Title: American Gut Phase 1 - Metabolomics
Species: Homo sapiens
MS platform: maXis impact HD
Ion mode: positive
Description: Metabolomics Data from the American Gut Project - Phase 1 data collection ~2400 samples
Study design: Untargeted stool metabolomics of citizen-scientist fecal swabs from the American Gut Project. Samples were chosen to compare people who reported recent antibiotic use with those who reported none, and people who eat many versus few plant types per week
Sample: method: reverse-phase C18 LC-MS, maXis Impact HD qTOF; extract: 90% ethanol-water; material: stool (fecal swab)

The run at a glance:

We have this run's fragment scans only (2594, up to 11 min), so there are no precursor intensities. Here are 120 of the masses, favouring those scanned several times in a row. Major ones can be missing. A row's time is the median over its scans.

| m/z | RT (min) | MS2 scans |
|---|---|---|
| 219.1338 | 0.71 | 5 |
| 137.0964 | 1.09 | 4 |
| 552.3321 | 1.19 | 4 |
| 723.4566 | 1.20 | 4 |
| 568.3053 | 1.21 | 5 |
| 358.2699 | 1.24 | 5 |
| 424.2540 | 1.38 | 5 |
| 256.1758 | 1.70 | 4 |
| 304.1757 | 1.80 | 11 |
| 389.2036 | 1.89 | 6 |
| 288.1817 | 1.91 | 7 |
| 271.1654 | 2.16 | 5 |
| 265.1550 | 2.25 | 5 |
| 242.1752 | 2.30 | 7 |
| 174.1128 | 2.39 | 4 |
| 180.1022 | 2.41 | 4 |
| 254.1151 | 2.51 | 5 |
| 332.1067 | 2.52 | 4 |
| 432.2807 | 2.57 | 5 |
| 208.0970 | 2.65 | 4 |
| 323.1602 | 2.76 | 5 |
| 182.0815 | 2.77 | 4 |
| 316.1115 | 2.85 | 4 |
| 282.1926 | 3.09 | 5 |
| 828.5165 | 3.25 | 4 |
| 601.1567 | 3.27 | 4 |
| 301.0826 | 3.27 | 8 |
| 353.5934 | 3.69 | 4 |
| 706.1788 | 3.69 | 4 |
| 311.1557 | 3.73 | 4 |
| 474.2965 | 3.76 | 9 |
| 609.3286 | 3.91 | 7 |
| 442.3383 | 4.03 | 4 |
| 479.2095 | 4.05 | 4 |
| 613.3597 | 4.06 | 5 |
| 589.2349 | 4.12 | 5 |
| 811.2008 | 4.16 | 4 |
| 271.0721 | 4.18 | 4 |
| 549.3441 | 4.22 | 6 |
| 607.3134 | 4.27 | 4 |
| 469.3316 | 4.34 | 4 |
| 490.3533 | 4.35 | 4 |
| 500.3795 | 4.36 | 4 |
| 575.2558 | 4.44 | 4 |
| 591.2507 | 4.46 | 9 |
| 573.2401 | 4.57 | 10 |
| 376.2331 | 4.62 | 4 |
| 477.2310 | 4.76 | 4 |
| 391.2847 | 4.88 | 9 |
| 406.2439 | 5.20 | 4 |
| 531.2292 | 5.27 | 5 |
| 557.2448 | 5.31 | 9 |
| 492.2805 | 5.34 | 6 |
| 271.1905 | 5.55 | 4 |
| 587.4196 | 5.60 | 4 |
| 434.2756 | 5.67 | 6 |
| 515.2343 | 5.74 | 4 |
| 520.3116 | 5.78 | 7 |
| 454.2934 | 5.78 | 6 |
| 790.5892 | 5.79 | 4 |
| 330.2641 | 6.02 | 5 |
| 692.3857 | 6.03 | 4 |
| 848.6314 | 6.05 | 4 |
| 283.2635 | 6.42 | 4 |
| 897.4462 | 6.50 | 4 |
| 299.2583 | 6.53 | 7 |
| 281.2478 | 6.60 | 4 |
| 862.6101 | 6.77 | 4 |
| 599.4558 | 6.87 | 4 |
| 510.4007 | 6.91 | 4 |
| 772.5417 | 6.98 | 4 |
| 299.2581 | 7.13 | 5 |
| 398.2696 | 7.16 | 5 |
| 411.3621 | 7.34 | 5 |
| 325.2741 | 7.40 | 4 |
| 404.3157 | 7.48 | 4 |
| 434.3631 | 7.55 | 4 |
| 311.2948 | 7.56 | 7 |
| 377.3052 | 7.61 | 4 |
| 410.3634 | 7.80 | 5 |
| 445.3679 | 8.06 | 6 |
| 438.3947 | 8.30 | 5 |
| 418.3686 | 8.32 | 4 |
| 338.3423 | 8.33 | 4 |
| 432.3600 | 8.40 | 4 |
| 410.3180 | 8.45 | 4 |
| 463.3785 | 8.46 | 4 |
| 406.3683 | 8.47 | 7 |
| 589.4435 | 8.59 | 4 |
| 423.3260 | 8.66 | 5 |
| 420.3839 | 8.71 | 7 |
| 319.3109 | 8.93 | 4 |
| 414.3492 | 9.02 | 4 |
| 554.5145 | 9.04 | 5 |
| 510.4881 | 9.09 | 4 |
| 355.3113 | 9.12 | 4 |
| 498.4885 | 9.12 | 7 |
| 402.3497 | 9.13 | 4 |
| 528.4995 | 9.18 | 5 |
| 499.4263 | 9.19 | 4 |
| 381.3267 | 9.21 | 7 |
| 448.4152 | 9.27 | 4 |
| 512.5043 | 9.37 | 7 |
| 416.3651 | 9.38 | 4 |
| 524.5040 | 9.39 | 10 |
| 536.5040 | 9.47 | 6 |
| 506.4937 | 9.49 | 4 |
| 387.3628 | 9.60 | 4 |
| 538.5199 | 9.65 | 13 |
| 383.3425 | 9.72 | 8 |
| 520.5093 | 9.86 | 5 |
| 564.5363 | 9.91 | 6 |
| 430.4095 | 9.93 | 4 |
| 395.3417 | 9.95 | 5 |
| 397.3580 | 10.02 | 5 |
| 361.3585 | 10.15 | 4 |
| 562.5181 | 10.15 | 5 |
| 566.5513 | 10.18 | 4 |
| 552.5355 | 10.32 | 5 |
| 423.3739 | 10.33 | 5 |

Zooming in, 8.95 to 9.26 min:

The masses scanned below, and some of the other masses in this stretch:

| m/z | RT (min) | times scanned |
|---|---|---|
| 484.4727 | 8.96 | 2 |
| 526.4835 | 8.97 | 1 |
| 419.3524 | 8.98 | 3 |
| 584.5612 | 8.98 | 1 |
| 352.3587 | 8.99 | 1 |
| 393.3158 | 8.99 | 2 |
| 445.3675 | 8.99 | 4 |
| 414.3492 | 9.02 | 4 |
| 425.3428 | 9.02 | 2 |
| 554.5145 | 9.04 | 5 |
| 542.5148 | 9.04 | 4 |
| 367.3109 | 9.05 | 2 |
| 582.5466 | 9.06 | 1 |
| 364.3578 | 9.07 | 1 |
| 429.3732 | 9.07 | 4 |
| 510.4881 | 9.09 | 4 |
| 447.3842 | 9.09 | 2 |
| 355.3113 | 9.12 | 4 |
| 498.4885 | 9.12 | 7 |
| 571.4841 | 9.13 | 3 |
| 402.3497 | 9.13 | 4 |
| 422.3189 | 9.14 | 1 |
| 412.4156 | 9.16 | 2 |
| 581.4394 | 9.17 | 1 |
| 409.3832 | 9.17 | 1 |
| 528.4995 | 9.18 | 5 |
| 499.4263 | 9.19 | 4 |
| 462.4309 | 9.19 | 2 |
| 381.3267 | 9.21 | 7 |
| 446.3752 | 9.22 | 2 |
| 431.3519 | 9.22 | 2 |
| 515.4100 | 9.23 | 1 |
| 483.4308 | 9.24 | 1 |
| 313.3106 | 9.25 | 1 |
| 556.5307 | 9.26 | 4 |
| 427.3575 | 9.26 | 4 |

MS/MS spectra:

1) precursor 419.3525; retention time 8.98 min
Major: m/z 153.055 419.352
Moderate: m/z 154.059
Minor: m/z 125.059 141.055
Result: Ion C27H47O3+, likely [M+H]+ of C27H46O3; structure open.
Structure candidates for C27H46O3 [M+H]+, most likely first: CCCCCCCCCCCCCCCCCCCCC1=CC(=O)C=C(OC)C1=O (in silico) (8%) | COc1c(O)cc(O)cc1CCC(C)CCCC(C)CCCC(C)CCC=C(C)C (4%) | something else (88%)
Assigned peaks: 125.059: C7H9O2+ | 153.055: C8H9O3+ | 419.352: precursor

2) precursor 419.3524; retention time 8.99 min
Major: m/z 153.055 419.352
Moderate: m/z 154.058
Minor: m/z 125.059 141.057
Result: Ion C27H47O3+, likely [M+H]+ of C27H46O3; structure open.
Structure candidates for C27H46O3 [M+H]+, most likely first: CCCCCCCCCCCCCCCCCCCCC1=CC(=O)C=C(OC)C1=O (in silico) (8%) | COc1c(O)cc(O)cc1CCC(C)CCCC(C)CCCC(C)CCC=C(C)C (4%) | something else (88%)
Assigned peaks: 125.059: C7H9O2+ | 153.055: C8H9O3+ | 419.352: precursor

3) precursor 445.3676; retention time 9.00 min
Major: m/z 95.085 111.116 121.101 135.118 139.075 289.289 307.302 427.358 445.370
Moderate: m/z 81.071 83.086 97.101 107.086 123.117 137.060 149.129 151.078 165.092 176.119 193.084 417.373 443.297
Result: Composition C29H49O3+; not identified further.
Assigned peaks: 81.071: C6H9+ | 83.086: C6H11+ | 95.085: C7H11+ | 97.101: C7H13+ | 107.086: C8H11+ | 111.116: C8H15+ | 121.101: C9H13+ | 123.117: C9H15+ | 137.060: C8H9O2+ | 139.075: C8H11O2+ | 289.289: C21H37+ (loss of C8H12O3) | 417.373: C28H49O2+ (loss of CO) | 427.358: C29H47O2+ (loss of H2O) | 445.370: precursor

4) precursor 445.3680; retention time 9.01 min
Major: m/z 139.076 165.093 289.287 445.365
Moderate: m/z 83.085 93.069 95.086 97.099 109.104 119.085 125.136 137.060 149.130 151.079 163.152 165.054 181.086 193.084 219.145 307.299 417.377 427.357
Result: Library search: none. No formula scored well. Neutral losses: H2O to 427.357. By mass alone: 139.076 C8H11O2+, 137.060 C8H9O2+, 119.085 C9H11+, 95.086 C7H11+.

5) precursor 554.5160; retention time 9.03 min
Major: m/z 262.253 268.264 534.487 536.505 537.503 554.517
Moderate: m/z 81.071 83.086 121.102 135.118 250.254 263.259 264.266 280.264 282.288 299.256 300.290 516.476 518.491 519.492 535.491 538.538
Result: Likely the lipid Cer 34:1;O3 (C34H67NO4, [M+H]+).
Assigned peaks: 81.071: C6H9+ | 83.086: C6H11+ | 121.102: C9H13+ | 262.253: C18H32N+ | 268.264: C17H34NO+ | 280.264: C18H34NO+ | 300.290: C18H38NO2+ | 536.505: C34H66NO3+ (loss of H2O) | 554.517: precursor

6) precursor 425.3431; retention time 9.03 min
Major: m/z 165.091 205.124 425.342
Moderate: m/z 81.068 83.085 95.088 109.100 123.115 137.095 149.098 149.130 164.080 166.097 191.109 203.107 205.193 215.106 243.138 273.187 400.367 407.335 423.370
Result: Ion C29H45O2+, likely [M+H]+ of C29H44O2; structure open. A better scan would help confirm this.
Structure candidates for C29H44O2 [M+H]+, most likely first: alpha-Tocotrienol, CC(C)=CCCC(C)=CCCC(C)=CCCC1(C)CCc2c(C)c(O)c(C)c(C)c2O1 (42%) | C=C(C)CCCC(C)=CCCC(C)=CCCC1(C)CCc2c(C)c(O)c(C)c(C)c2O1 (9%) | CC(C)=CCCC(C)=CCCC(C)=CCCC(C)=CCc1c(C)c(O)c(C)c(C)c1O (4%) | CC(=CCCC(C)=CCCC1(C)CCc2c(C)c(O)c(C)c(C)c2O1)CC=CC(C)C (4%) | COc1cc2c(c(C)c1C)OC(C)(CCC=C(C)CCC=C(C)CCC=C(C)C)CC2 (3%) | something else (38%)
Assigned peaks: 83.085: C6H11+ | 165.091: C10H13O2+ | 203.107: C13H15O2+ | 205.124: C13H17O2+ | 243.138: C16H19O2+ (loss of C13H26) | 425.342: precursor

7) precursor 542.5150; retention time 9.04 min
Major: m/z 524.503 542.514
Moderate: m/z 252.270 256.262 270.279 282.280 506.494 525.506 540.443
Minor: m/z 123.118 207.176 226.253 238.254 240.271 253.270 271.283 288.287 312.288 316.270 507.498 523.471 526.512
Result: A weak lead: Cer 33:0;O3, C33H67NO4, [M+H]+. A better scan would help confirm this.
Assigned peaks: 123.118: C9H15+ | 226.253: C15H32N+ | 238.254: C16H32N+ | 252.270: C17H34N+ | 270.279: C17H36NO+ | 282.280: C18H36NO+ | 506.494: C33H64NO2+ (loss of 2 H2O) | 524.503: C33H66NO3+ (loss of H2O) | 542.514: precursor

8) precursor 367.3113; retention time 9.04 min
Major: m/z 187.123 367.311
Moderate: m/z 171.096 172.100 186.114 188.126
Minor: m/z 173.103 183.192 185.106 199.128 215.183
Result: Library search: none. Candidate ion formulas, none certain: C25H39N2+ 0.17.

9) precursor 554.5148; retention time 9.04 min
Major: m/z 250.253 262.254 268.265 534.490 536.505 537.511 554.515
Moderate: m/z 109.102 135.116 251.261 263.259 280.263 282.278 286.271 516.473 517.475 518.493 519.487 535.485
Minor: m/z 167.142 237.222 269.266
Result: Likely the lipid Cer 34:1;O3 (C34H67NO4, [M+H]+).
Assigned peaks: 109.102: C8H13+ | 167.142: C11H19O+ | 237.222: C16H29O+ | 250.253: C17H32N+ | 262.254: C18H32N+ | 280.263: C18H34NO+ | 518.493: C34H64NO2+ (loss of 2 H2O) | 536.505: C34H66NO3+ (loss of H2O) | 554.515: precursor

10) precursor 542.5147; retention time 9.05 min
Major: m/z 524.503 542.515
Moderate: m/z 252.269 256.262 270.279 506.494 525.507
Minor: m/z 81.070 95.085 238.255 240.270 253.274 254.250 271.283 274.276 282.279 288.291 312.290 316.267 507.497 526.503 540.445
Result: Ion C33H68NO4+, likely [M+H]+ of C33H67NO4; structure open. Likely class: Sphingolipids.
Assigned peaks: 81.070: C6H9+ | 95.085: C7H11+ | 252.269: C17H34N+ | 270.279: C17H36NO+ | 282.279: C18H36NO+ | 288.291: C17H38NO2+ | 312.290: C19H38NO2+ | 506.494: C33H64NO2+ (loss of 2 H2O) | 524.503: C33H66NO3+ (loss of H2O)

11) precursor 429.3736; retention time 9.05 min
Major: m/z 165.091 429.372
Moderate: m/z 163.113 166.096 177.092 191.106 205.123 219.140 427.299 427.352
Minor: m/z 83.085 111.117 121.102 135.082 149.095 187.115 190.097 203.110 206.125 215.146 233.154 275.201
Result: Composition C29H49O2+; not identified further.
Assigned peaks: 83.085: C6H11+ | 111.117: C8H15+ | 121.102: C9H13+ | 135.082: C9H11O+ | 149.095: C10H13O+ | 163.113: C11H15O+ | 165.091: C10H13O2+ | 177.092: C11H13O2+ | 205.123: C13H17O2+ | 233.154: C15H21O2+ (loss of C14H28) | 275.201: C18H27O2+ (loss of C11H22) | 429.372: precursor

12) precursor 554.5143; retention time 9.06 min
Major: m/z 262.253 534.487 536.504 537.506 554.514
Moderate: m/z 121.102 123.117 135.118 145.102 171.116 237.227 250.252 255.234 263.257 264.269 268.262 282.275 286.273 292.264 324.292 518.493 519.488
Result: Ion C34H68NO4+, likely [M+H]+ of C34H67NO4; structure open.
Assigned peaks: 121.102: C9H13+ | 123.117: C9H15+ | 135.118: C10H15+ | 145.102: C11H13+ | 262.253: C18H32N+ | 264.269: C18H34N+ | 292.264: C19H34NO+ | 518.493: C34H64NO2+ (loss of 2 H2O) | 536.504: C34H66NO3+ (loss of H2O) | 554.514: precursor

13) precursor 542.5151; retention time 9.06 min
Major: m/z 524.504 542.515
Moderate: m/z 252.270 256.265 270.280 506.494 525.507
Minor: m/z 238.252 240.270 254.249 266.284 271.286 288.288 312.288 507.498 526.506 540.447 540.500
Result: Ion C33H68NO4+, likely [M+H]+ of C33H67NO4; structure open. Likely class: Sphingolipids.
Assigned peaks: 240.270: C16H34N+ | 254.249: C16H32NO+ | 270.280: C17H36NO+ | 506.494: C33H64NO2+ (loss of 2 H2O) | 524.504: C33H66NO3+ (loss of H2O) | 542.515: precursor

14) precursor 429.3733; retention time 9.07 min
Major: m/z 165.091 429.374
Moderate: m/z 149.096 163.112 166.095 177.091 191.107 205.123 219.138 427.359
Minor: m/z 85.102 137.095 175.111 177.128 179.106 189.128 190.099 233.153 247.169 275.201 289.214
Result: Composition C29H49O2+; not identified further. Likely class: Prenol lipids.
Structure candidates for C29H48O2 [M+H]+, most likely first: Cc1c(C)c2c(c(C)c1O)CCC(C)(C=CCC(C)CCCC(C)CCCC(C)C)O2 (26%) | something else (74%)
Assigned peaks: 85.102: C6H13+ | 149.096: C10H13O+ | 163.112: C11H15O+ | 165.091: C10H13O2+ | 175.111: C12H15O+ | 177.091: C11H13O2+ | 191.107: C12H15O2+ | 205.123: C13H17O2+ | 219.138: C14H19O2+ | 429.374: precursor

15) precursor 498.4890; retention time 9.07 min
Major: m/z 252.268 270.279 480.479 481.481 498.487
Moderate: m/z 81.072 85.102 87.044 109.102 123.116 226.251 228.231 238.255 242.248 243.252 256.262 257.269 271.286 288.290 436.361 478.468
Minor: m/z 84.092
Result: Ion C31H64NO3+, likely [M+H]+ of C31H63NO3; structure open.
Assigned peaks: 85.102: C6H13+ | 87.044: C4H7O2+ | 109.102: C8H13+ | 123.116: C9H15+ | 242.248: C15H32NO+ | 252.268: C17H34N+ | 270.279: C17H36NO+ | 288.290: C17H38NO2+ | 480.479: C31H62NO2+ (loss of H2O) | 498.487: precursor

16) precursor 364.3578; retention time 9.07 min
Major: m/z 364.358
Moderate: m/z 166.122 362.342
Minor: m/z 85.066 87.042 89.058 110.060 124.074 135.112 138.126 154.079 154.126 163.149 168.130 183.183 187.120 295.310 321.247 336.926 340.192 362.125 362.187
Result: Tentative composition C24H46NO+.

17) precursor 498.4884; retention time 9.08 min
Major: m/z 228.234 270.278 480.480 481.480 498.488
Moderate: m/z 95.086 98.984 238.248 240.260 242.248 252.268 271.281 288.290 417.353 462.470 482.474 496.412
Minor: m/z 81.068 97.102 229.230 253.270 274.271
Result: Ion C31H64NO3+, likely [M+H]+ of C31H63NO3; structure open.
Assigned peaks: 95.086: C7H11+ | 97.102: C7H13+ | 242.248: C15H32NO+ | 252.268: C17H34N+ | 288.290: C17H38NO2+ | 480.480: C31H62NO2+ (loss of H2O) | 498.488: precursor

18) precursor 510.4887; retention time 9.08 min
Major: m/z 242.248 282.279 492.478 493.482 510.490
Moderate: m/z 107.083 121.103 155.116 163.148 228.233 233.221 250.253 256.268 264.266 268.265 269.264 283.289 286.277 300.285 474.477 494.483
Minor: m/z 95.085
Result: Ion C32H64NO3+, likely [M+H]+ of C32H63NO3; structure open. Likely class: Sphingolipids.
Assigned peaks: 95.085: C7H11+ | 163.148: C12H19+ | 228.233: C14H30NO+ | 242.248: C15H32NO+ | 250.253: C17H32N+ | 282.279: C18H36NO+ | 492.478: C32H62NO2+ (loss of H2O) | 510.490: precursor

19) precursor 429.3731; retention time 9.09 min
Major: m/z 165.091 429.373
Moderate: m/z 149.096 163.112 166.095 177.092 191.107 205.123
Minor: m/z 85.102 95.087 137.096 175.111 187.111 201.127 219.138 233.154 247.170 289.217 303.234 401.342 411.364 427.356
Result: Composition C29H49O2+; not identified further. Likely class: Prenol lipids.
Assigned peaks: 149.096: C10H13O+ | 163.112: C11H15O+ | 165.091: C10H13O2+ | 175.111: C12H15O+ | 177.092: C11H13O2+ | 191.107: C12H15O2+ | 205.123: C13H17O2+ | 219.138: C14H19O2+ | 233.154: C15H21O2+ (loss of C14H28) | 289.217: C19H29O2+ (loss of C10H20) | 429.373: precursor

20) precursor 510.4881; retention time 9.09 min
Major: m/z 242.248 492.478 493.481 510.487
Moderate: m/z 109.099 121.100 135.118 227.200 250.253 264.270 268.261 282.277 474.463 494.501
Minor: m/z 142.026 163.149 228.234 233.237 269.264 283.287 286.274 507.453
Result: Ion C32H64NO3+, likely [M+H]+ of C32H63NO3; structure open. Likely class: Sphingolipids.
Assigned peaks: 121.100: C9H13+ | 163.149: C12H19+ | 227.200: C14H27O2+ | 242.248: C15H32NO+ | 250.253: C17H32N+ | 286.274: C17H36NO2+ | 492.478: C32H62NO2+ (loss of H2O) | 510.487: precursor

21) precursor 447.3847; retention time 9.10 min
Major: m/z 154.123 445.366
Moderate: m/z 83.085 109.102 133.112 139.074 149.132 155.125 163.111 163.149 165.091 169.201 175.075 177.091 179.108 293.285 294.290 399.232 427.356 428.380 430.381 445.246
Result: Tentative composition C29H51O3+.

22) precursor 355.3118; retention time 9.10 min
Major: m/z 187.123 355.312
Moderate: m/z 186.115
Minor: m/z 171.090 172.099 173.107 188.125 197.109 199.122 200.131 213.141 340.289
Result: Tentative composition C24H39N2+.
Assigned peaks: 173.107: C11H13N2+ (loss of C13H26) | 186.115: C12H14N2+• | 187.123: C12H15N2+ (loss of C12H24) | 355.312: precursor

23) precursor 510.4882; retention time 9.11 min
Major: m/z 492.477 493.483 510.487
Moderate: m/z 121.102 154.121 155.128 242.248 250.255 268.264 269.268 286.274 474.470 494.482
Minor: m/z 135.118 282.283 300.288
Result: Ion C32H64NO3+, likely [M+H]+ of C32H63NO3; structure open. Likely class: Sphingolipids.
Assigned peaks: 121.102: C9H13+ | 242.248: C15H32NO+ | 268.264: C17H34NO+ | 286.274: C17H36NO2+ | 492.477: C32H62NO2+ (loss of H2O) | 510.487: precursor

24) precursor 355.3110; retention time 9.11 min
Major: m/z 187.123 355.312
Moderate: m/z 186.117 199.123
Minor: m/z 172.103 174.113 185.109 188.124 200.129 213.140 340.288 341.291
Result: Tentative composition C24H39N2+. A better scan would help confirm this.
Assigned peaks: 187.123: C12H15N2+ (loss of C12H24) | 199.123: C13H15N2+ (loss of C11H24) | 213.140: C14H17N2+ (loss of C10H22) | 355.312: precursor

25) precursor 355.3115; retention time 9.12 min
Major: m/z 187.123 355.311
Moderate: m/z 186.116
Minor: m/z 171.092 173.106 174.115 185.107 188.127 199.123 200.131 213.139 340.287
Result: Tentative composition C24H39N2+.
Assigned peaks: 185.107: C12H13N2+ (loss of C12H26) | 186.116: C12H14N2+• | 187.123: C12H15N2+ (loss of C12H24) | 199.123: C13H15N2+ (loss of C11H24) | 213.139: C14H17N2+ (loss of C10H22) | 355.311: precursor

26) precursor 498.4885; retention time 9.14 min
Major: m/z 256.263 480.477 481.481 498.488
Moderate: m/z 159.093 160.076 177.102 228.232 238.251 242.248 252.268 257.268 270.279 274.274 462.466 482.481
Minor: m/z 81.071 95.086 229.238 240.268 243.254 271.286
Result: Ion C31H64NO3+, likely [M+H]+ of C31H63NO3; structure open. Likely class: Sphingolipids.
Assigned peaks: 95.086: C7H11+ | 228.232: C14H30NO+ | 242.248: C15H32NO+ | 252.268: C17H34N+ | 256.263: C16H34NO+ | 270.279: C17H36NO+ | 274.274: C16H36NO2+ | 480.477: C31H62NO2+ (loss of H2O) | 498.488: precursor

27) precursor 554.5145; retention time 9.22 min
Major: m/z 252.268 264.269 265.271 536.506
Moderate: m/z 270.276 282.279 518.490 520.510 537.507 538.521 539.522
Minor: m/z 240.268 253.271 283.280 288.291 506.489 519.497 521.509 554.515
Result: Ion C34H68NO4+, likely [M+H]+ of C34H67NO4; structure open.
Assigned peaks: 252.268: C17H34N+ | 264.269: C18H34N+ | 282.279: C18H36NO+ | 536.506: C34H66NO3+ (loss of H2O) | 554.515: precursor

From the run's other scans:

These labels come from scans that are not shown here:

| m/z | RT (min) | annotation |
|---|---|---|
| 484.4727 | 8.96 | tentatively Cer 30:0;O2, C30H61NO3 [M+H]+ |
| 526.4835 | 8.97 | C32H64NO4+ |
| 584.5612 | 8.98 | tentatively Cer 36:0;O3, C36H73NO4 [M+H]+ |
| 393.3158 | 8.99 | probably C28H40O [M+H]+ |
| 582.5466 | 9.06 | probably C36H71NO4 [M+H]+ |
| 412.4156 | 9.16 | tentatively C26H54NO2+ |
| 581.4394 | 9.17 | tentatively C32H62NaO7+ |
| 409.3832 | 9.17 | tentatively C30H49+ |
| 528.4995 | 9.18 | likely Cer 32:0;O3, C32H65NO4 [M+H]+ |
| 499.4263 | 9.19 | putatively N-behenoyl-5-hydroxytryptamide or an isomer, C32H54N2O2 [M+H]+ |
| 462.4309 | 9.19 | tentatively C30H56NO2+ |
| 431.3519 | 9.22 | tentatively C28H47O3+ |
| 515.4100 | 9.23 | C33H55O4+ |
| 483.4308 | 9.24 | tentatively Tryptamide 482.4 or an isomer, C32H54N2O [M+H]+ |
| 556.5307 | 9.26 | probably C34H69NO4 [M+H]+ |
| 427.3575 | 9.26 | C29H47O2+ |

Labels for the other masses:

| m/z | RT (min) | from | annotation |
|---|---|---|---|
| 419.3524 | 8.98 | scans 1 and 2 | probably C27H46O3 [M+H]+ |
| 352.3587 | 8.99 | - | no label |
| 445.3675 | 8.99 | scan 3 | C29H49O3+ |
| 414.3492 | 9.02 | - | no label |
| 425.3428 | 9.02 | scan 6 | probably C29H44O2 [M+H]+ |
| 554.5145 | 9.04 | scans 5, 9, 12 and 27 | likely Cer 34:1;O3, C34H67NO4 [M+H]+ |
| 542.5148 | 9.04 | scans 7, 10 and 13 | tentatively Cer 33:0;O3, C33H67NO4 [M+H]+ |
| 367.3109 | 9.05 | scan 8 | no label |
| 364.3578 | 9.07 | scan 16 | tentatively C24H46NO+ |
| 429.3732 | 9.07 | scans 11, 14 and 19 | C29H49O2+ |
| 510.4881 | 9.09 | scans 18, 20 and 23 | probably C32H63NO3 [M+H]+ |
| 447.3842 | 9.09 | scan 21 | tentatively C29H51O3+ |
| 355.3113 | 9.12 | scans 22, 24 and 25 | tentatively C24H39N2+ |
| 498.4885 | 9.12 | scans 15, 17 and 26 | probably C31H63NO3 [M+H]+ |
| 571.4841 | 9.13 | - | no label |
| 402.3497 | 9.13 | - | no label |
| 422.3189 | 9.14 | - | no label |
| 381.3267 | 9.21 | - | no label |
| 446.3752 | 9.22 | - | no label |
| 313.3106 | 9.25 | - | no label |